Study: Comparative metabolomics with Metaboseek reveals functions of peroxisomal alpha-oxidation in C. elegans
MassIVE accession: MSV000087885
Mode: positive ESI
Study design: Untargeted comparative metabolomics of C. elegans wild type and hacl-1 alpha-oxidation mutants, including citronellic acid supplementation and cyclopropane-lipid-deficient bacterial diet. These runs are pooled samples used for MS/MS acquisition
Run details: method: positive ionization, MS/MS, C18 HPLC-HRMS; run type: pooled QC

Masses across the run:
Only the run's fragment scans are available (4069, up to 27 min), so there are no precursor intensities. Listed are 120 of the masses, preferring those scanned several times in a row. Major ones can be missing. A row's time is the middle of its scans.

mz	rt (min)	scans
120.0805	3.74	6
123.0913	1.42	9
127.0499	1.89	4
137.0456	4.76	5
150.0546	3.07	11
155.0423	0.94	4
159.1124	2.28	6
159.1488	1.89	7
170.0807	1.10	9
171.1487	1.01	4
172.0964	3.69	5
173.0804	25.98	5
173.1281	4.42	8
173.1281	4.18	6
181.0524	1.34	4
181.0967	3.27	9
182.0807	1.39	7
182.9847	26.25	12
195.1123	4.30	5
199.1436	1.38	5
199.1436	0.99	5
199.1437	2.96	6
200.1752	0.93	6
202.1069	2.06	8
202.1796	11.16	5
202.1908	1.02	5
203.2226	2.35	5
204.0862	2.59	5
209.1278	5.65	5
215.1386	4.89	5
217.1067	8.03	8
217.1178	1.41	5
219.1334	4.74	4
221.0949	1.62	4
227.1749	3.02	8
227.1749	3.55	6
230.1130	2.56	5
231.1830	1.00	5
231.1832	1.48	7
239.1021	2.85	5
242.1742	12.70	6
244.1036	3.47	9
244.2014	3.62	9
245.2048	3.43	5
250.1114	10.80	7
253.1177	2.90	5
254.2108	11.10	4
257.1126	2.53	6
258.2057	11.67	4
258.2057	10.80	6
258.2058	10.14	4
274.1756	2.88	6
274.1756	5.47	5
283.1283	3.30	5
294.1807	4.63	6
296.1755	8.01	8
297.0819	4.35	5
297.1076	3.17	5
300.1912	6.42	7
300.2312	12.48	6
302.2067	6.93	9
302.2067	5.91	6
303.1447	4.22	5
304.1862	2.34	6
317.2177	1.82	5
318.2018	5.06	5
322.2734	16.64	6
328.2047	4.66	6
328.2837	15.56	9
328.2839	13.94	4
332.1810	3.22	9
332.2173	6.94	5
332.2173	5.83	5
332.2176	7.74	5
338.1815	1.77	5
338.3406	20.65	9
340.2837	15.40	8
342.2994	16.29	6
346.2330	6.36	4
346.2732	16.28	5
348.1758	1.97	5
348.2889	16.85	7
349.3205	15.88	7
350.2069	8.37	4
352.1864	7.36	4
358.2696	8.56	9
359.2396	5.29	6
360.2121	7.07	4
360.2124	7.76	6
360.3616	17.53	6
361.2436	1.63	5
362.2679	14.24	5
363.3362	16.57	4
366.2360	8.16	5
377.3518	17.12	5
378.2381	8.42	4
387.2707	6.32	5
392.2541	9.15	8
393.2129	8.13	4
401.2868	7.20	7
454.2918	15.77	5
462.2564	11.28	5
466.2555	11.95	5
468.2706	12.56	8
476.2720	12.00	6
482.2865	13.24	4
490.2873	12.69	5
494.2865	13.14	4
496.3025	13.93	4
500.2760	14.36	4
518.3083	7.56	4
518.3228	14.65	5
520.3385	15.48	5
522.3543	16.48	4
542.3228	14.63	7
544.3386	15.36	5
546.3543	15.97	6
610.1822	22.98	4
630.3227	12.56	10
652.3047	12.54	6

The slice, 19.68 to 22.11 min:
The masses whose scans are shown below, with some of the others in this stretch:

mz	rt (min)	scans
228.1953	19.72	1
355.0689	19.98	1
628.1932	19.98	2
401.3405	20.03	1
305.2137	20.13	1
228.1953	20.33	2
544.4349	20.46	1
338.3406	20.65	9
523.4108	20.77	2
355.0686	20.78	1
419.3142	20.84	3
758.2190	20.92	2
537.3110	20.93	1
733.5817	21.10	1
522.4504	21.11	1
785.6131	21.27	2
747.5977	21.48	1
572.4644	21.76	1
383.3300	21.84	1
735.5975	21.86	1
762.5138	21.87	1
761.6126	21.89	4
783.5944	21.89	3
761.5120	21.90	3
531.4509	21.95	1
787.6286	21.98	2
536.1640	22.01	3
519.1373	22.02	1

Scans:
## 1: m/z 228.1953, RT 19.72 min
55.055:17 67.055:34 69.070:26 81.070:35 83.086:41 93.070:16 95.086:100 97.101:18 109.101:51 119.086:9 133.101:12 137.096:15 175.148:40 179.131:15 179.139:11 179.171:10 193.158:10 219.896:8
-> Composition C13H26NO2+; not identified further. Confidence 1.00.
Peak assignments:
m/z 55.055 C4H7+
m/z 67.055 C5H7+
m/z 69.070 C5H9+
m/z 81.070 C6H9+
m/z 83.086 C6H11+
m/z 93.070 C7H9+
m/z 95.086 C7H11+
m/z 97.101 C7H13+
m/z 109.101 C8H13+
m/z 119.086 C9H11+
m/z 133.101 C10H13+
m/z 175.148 C13H19+ (2 H2O + NH3 lost)
m/z 193.158 C13H21O+ (H2O + NH3 lost)

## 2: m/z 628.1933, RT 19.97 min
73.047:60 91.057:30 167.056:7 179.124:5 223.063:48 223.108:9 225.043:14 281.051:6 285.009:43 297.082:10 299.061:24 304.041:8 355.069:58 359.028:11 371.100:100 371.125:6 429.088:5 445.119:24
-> Reads as siloxane background ion. Confidence 0.95.

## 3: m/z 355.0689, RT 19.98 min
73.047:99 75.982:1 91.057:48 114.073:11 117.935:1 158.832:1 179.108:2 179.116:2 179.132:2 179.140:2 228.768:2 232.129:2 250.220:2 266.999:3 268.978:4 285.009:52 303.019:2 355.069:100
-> Reads as siloxane background ion. Confidence 0.95.

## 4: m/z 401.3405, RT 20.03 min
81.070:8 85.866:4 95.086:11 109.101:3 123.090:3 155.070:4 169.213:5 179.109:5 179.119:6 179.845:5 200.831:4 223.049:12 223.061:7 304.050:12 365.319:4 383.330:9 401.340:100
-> Likely formula C27H44O2 ([M+H]+, ion C27H45O2+).

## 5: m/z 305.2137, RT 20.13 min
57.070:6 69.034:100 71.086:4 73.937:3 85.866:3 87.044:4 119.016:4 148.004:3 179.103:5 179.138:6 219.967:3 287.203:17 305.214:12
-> Ion formula probably C16H33O3S+. Confidence 0.72.
Peak assignments:
m/z 57.070 C4H9+
m/z 69.034 C4H5O+
m/z 87.044 C4H7O2+
m/z 119.016 C4H7O2S+
m/z 287.203 C16H31O2S+ (H2O lost)
m/z 305.214 C16H33O3S+ precursor

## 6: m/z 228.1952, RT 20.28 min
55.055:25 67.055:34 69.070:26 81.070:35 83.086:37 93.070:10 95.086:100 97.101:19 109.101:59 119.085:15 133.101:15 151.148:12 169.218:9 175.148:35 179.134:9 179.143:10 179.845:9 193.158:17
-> Composition C13H26NO2+; not identified further. Confidence 1.00.
Peak assignments:
m/z 55.055 C4H7+
m/z 67.055 C5H7+
m/z 69.070 C5H9+
m/z 81.070 C6H9+
m/z 83.086 C6H11+
m/z 93.070 C7H9+
m/z 95.086 C7H11+
m/z 97.101 C7H13+
m/z 109.101 C8H13+
m/z 119.085 C9H11+
m/z 133.101 C10H13+
m/z 151.148 C11H19+ (C2H7NO2 lost)
m/z 175.148 C13H19+ (2 H2O + NH3 lost)
m/z 179.143 C12H19O+
m/z 193.158 C13H21O+ (H2O + NH3 lost)

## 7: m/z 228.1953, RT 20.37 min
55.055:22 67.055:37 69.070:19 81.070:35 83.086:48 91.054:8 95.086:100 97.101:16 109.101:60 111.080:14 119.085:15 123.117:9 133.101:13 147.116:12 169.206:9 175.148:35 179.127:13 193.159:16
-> Composition C13H26NO2+; not identified further. Confidence 1.00.
Peak assignments:
m/z 55.055 C4H7+
m/z 67.055 C5H7+
m/z 69.070 C5H9+
m/z 81.070 C6H9+
m/z 83.086 C6H11+
m/z 91.054 C7H7+
m/z 95.086 C7H11+
m/z 97.101 C7H13+
m/z 109.101 C8H13+
m/z 111.080 C7H11O+
m/z 119.085 C9H11+
m/z 123.117 C9H15+
m/z 133.101 C10H13+
m/z 147.116 C11H15+
m/z 175.148 C13H19+ (2 H2O + NH3 lost)
m/z 193.159 C13H21O+ (H2O + NH3 lost)

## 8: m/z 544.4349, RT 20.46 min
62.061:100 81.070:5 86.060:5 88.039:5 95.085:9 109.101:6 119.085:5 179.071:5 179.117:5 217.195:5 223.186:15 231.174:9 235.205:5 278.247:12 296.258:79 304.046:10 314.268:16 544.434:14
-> Ion formula probably C34H58NO4+. Confidence 0.58.
Peak assignments:
m/z 62.061 C2H8NO+
m/z 81.070 C6H9+
m/z 86.060 C4H8NO+
m/z 88.039 C3H6NO2+
m/z 95.085 C7H11+
m/z 109.101 C8H13+
m/z 119.085 C9H11+
m/z 217.195 C16H25+
m/z 231.174 C16H23O+
m/z 235.205 C16H27O+
m/z 278.247 C18H32NO+
m/z 296.258 C18H34NO2+
m/z 314.268 C18H36NO3+
m/z 544.434 C34H58NO4+ precursor

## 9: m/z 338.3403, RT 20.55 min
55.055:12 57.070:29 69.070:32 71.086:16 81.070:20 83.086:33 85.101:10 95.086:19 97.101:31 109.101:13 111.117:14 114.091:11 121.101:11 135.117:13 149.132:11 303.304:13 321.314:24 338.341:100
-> Likely formula C22H43NO ([M+H]+, ion C22H44NO+). Confidence 0.95.
Peak assignments:
m/z 55.055 C4H7+
m/z 57.070 C4H9+
m/z 69.070 C5H9+
m/z 71.086 C5H11+
m/z 81.070 C6H9+
m/z 83.086 C6H11+
m/z 85.101 C6H13+
m/z 95.086 C7H11+
m/z 97.101 C7H13+
m/z 109.101 C8H13+
m/z 111.117 C8H15+
m/z 114.091 C6H12NO+
m/z 121.101 C9H13+
m/z 135.117 C10H15+
m/z 149.132 C11H17+
m/z 303.304 C22H39+ (H2O + NH3 lost)
m/z 321.314 C22H41O+ (NH3 lost)
m/z 338.341 C22H44NO+ precursor

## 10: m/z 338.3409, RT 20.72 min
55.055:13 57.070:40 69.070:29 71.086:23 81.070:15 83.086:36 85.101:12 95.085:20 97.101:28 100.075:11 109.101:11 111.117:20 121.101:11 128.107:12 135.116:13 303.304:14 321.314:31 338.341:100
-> A weak lead: FA 22:1 amide, C22H43NO, [M+H]+. Confidence 0.57.
Peak assignments:
m/z 55.055 C4H7+
m/z 57.070 C4H9+
m/z 69.070 C5H9+
m/z 71.086 C5H11+
m/z 81.070 C6H9+
m/z 83.086 C6H11+
m/z 85.101 C6H13+
m/z 95.085 C7H11+
m/z 97.101 C7H13+
m/z 100.075 C5H10NO+
m/z 109.101 C8H13+
m/z 111.117 C8H15+
m/z 121.101 C9H13+
m/z 128.107 C7H14NO+
m/z 135.116 C10H15+
m/z 303.304 C22H39+ (H2O + NH3 lost)
m/z 321.314 C22H41O+ (NH3 lost)
m/z 338.341 C22H44NO+ precursor

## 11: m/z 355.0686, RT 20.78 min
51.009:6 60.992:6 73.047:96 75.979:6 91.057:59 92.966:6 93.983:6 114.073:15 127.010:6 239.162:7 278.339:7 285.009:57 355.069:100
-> Reads as siloxane background ion. Confidence 0.95.

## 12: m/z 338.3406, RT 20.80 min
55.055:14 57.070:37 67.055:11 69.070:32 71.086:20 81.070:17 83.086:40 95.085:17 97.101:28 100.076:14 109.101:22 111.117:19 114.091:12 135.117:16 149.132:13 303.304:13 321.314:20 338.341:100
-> A weak lead: FA 22:1 amide, C22H43NO, [M+H]+. Confidence 0.56.
Peak assignments:
m/z 55.055 C4H7+
m/z 57.070 C4H9+
m/z 67.055 C5H7+
m/z 69.070 C5H9+
m/z 71.086 C5H11+
m/z 81.070 C6H9+
m/z 83.086 C6H11+
m/z 95.085 C7H11+
m/z 97.101 C7H13+
m/z 100.076 C5H10NO+
m/z 109.101 C8H13+
m/z 111.117 C8H15+
m/z 114.091 C6H12NO+
m/z 135.117 C10H15+
m/z 149.132 C11H17+
m/z 303.304 C22H39+ (H2O + NH3 lost)
m/z 321.314 C22H41O+ (NH3 lost)
m/z 338.341 C22H44NO+ precursor

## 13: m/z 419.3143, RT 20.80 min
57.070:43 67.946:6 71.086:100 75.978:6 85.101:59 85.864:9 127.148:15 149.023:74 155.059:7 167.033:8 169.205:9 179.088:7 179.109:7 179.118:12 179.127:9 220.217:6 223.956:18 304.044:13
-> Ranked ion formulas (unconfirmed): C26H43O4+ 0.66. Under C26H43O4+: fragment formulas: 179.127 C8H19O4+, 167.033 C8H7O4+, 149.023 C8H5O3+, 127.148 C9H19+, 85.101 C6H13+, 71.086 C5H11+, 57.070 C4H9+.

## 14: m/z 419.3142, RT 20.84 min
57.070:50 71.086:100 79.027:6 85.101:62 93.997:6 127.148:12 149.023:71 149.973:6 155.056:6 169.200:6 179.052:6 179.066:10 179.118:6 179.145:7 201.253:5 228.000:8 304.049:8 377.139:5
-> [M+H]+ of C26H42O4; a weak lead is Diisononyl phthalate, CC(C)CCCCCCOC(=O)c1ccccc1C(=O)OCCCCCCC(C)C or something close to it. Confidence 0.54. Likely class: Benzene and substituted derivatives. This scan alone may not settle the call.
Peak assignments:
m/z 57.070 C4H9+
m/z 71.086 C5H11+
m/z 85.101 C6H13+
m/z 127.148 C9H19+
m/z 149.023 C8H5O3+

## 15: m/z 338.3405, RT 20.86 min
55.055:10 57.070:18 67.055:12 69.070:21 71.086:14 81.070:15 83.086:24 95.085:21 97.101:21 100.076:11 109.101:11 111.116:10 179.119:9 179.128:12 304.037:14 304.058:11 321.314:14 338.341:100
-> Ion formula probably C22H44NO+. Confidence 0.68.
Peak assignments:
m/z 55.055 C4H7+
m/z 57.070 C4H9+
m/z 67.055 C5H7+
m/z 69.070 C5H9+
m/z 71.086 C5H11+
m/z 81.070 C6H9+
m/z 83.086 C6H11+
m/z 95.085 C7H11+
m/z 97.101 C7H13+
m/z 100.076 C5H10NO+
m/z 109.101 C8H13+
m/z 111.116 C8H15+
m/z 321.314 C22H41O+ (NH3 lost)
m/z 338.341 C22H44NO+ precursor

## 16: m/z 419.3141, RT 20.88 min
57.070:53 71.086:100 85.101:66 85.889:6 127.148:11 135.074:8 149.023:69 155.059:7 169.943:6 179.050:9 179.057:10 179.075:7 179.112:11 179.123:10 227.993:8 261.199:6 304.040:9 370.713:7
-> [M+H]+ of C26H42O4; a weak lead is Diisononyl phthalate, CC(C)CCCCCCOC(=O)c1ccccc1C(=O)OCCCCCCC(C)C or something close to it. This scan alone may not settle the call. Confidence 0.52.
Peak assignments:
m/z 57.070 C4H9+
m/z 71.086 C5H11+
m/z 85.101 C6H13+
m/z 127.148 C9H19+
m/z 149.023 C8H5O3+

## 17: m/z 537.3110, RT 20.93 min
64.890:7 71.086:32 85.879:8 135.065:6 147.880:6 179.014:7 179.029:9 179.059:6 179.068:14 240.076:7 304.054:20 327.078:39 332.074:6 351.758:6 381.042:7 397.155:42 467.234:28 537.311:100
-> Small ions: 135.065 C5H11O4+, 71.086 C5H11+.

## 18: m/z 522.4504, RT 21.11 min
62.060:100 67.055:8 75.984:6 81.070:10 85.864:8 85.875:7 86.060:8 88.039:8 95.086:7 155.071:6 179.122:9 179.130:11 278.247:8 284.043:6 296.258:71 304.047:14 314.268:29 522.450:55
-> Ion formula probably C32H60NO4+. Confidence 0.61.
Peak assignments:
m/z 62.060 C2H8NO+
m/z 67.055 C5H7+
m/z 81.070 C6H9+
m/z 86.060 C4H8NO+
m/z 88.039 C3H6NO2+
m/z 95.086 C7H11+
m/z 155.071 C8H11O3+
m/z 179.130 C11H17NO+•
m/z 278.247 C18H32NO+
m/z 296.258 C18H34NO2+
m/z 314.268 C18H36NO3+
m/z 522.450 C32H60NO4+ precursor

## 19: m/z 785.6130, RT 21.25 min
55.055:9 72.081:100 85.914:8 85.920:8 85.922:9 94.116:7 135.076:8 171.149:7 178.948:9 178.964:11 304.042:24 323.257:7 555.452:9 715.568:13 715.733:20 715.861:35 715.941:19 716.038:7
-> Small ions: 171.149 C9H19N2O+, 72.081 C4H10N+.

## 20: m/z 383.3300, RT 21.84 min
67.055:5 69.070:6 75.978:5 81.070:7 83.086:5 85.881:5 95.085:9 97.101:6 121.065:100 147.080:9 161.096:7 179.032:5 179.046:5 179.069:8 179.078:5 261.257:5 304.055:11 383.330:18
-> Ion formula probably C27H43O+. The call may need more than this one scan. Confidence 0.63.
Ranked candidates for C27H42O [M+H]+:
3,5-cholestadien-7-one, CC(C)CCCC(C)C1CCC2C3C(=O)C=C4C=CCCC4(C)C3CCC12C 8%
CC(C)CCCC(C)C1CCC2C3C=CC4=CC(O)C=CC4(C)C3CCC12C 7%
something else 85%
Peak assignments:
m/z 67.055 C5H7+
m/z 69.070 C5H9+
m/z 81.070 C6H9+
m/z 83.086 C6H11+
m/z 95.085 C7H11+
m/z 97.101 C7H13+
m/z 121.065 C8H9O+
m/z 147.080 C10H11O+
m/z 161.096 C11H13O+
m/z 261.257 C19H33+
m/z 383.330 C27H43O+ precursor

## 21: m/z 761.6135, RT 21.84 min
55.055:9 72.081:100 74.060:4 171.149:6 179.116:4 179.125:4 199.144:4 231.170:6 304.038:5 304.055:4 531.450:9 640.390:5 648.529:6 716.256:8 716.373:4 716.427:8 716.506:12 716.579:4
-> Small ions: 171.149 C9H19N2O+, 72.081 C4H10N+.

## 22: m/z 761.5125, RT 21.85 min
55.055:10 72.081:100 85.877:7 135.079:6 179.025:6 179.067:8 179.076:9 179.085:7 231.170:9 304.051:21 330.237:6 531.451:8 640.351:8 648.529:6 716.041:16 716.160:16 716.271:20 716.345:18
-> Small ions: 72.081 C4H10N+.

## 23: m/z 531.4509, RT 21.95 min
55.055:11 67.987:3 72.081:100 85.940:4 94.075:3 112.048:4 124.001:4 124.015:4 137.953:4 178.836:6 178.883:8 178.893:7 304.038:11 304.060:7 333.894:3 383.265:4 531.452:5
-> Ranked ion formulas (unconfirmed): C33H59N2O3+ 0.09. Small ions: 72.081 C4H10N+.

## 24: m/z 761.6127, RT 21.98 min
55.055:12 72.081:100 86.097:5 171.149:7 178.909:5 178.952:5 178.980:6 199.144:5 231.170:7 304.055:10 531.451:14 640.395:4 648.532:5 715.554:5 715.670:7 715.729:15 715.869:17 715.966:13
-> Small ions: 171.149 C9H19N2O+, 86.097 C5H12N+, 72.081 C4H10N+.

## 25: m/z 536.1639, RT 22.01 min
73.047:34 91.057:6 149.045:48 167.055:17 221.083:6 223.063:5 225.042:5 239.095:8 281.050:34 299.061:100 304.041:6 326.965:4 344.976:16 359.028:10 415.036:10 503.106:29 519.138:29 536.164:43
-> Mass differences fit NH3 to 519.138. Small ions: 149.045 C5H9O5+.

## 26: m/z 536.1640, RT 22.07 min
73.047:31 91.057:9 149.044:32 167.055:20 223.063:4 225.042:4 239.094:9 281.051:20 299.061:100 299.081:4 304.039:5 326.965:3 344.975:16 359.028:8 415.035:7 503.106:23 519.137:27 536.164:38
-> Mass differences fit NH3 to 519.137. Small ions: 149.044 C5H9O5+.

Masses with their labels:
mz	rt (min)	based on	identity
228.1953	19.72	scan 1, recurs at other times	C13H26NO2+ (perhaps background, or a peak's tail)
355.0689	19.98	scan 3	probably a siloxane background ion
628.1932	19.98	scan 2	probably a siloxane background ion
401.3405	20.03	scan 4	probably C27H44O2 [M+H]+
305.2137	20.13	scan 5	tentatively C16H33O3S+
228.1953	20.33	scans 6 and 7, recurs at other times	C13H26NO2+ (perhaps background, or a peak's tail)
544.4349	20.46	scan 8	tentatively C34H58NO4+
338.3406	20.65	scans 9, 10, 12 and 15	tentatively FA 22:1 amide, C22H43NO [M+H]+, usually a lab contaminant
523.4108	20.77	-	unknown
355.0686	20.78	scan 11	probably a siloxane background ion
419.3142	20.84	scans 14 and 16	tentatively Diisononyl phthalate or an isomer, C26H42O4 [M+H]+, usually a lab contaminant
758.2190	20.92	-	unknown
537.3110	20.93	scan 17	unknown
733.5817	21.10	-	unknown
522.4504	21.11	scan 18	tentatively C32H60NO4+
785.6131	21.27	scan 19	unknown
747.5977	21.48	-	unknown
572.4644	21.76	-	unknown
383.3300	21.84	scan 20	tentatively C27H43O+
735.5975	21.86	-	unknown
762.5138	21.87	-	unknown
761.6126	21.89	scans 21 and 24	unknown
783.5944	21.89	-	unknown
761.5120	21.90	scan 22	unknown
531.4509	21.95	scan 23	unknown
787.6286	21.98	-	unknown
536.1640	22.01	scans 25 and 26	unknown
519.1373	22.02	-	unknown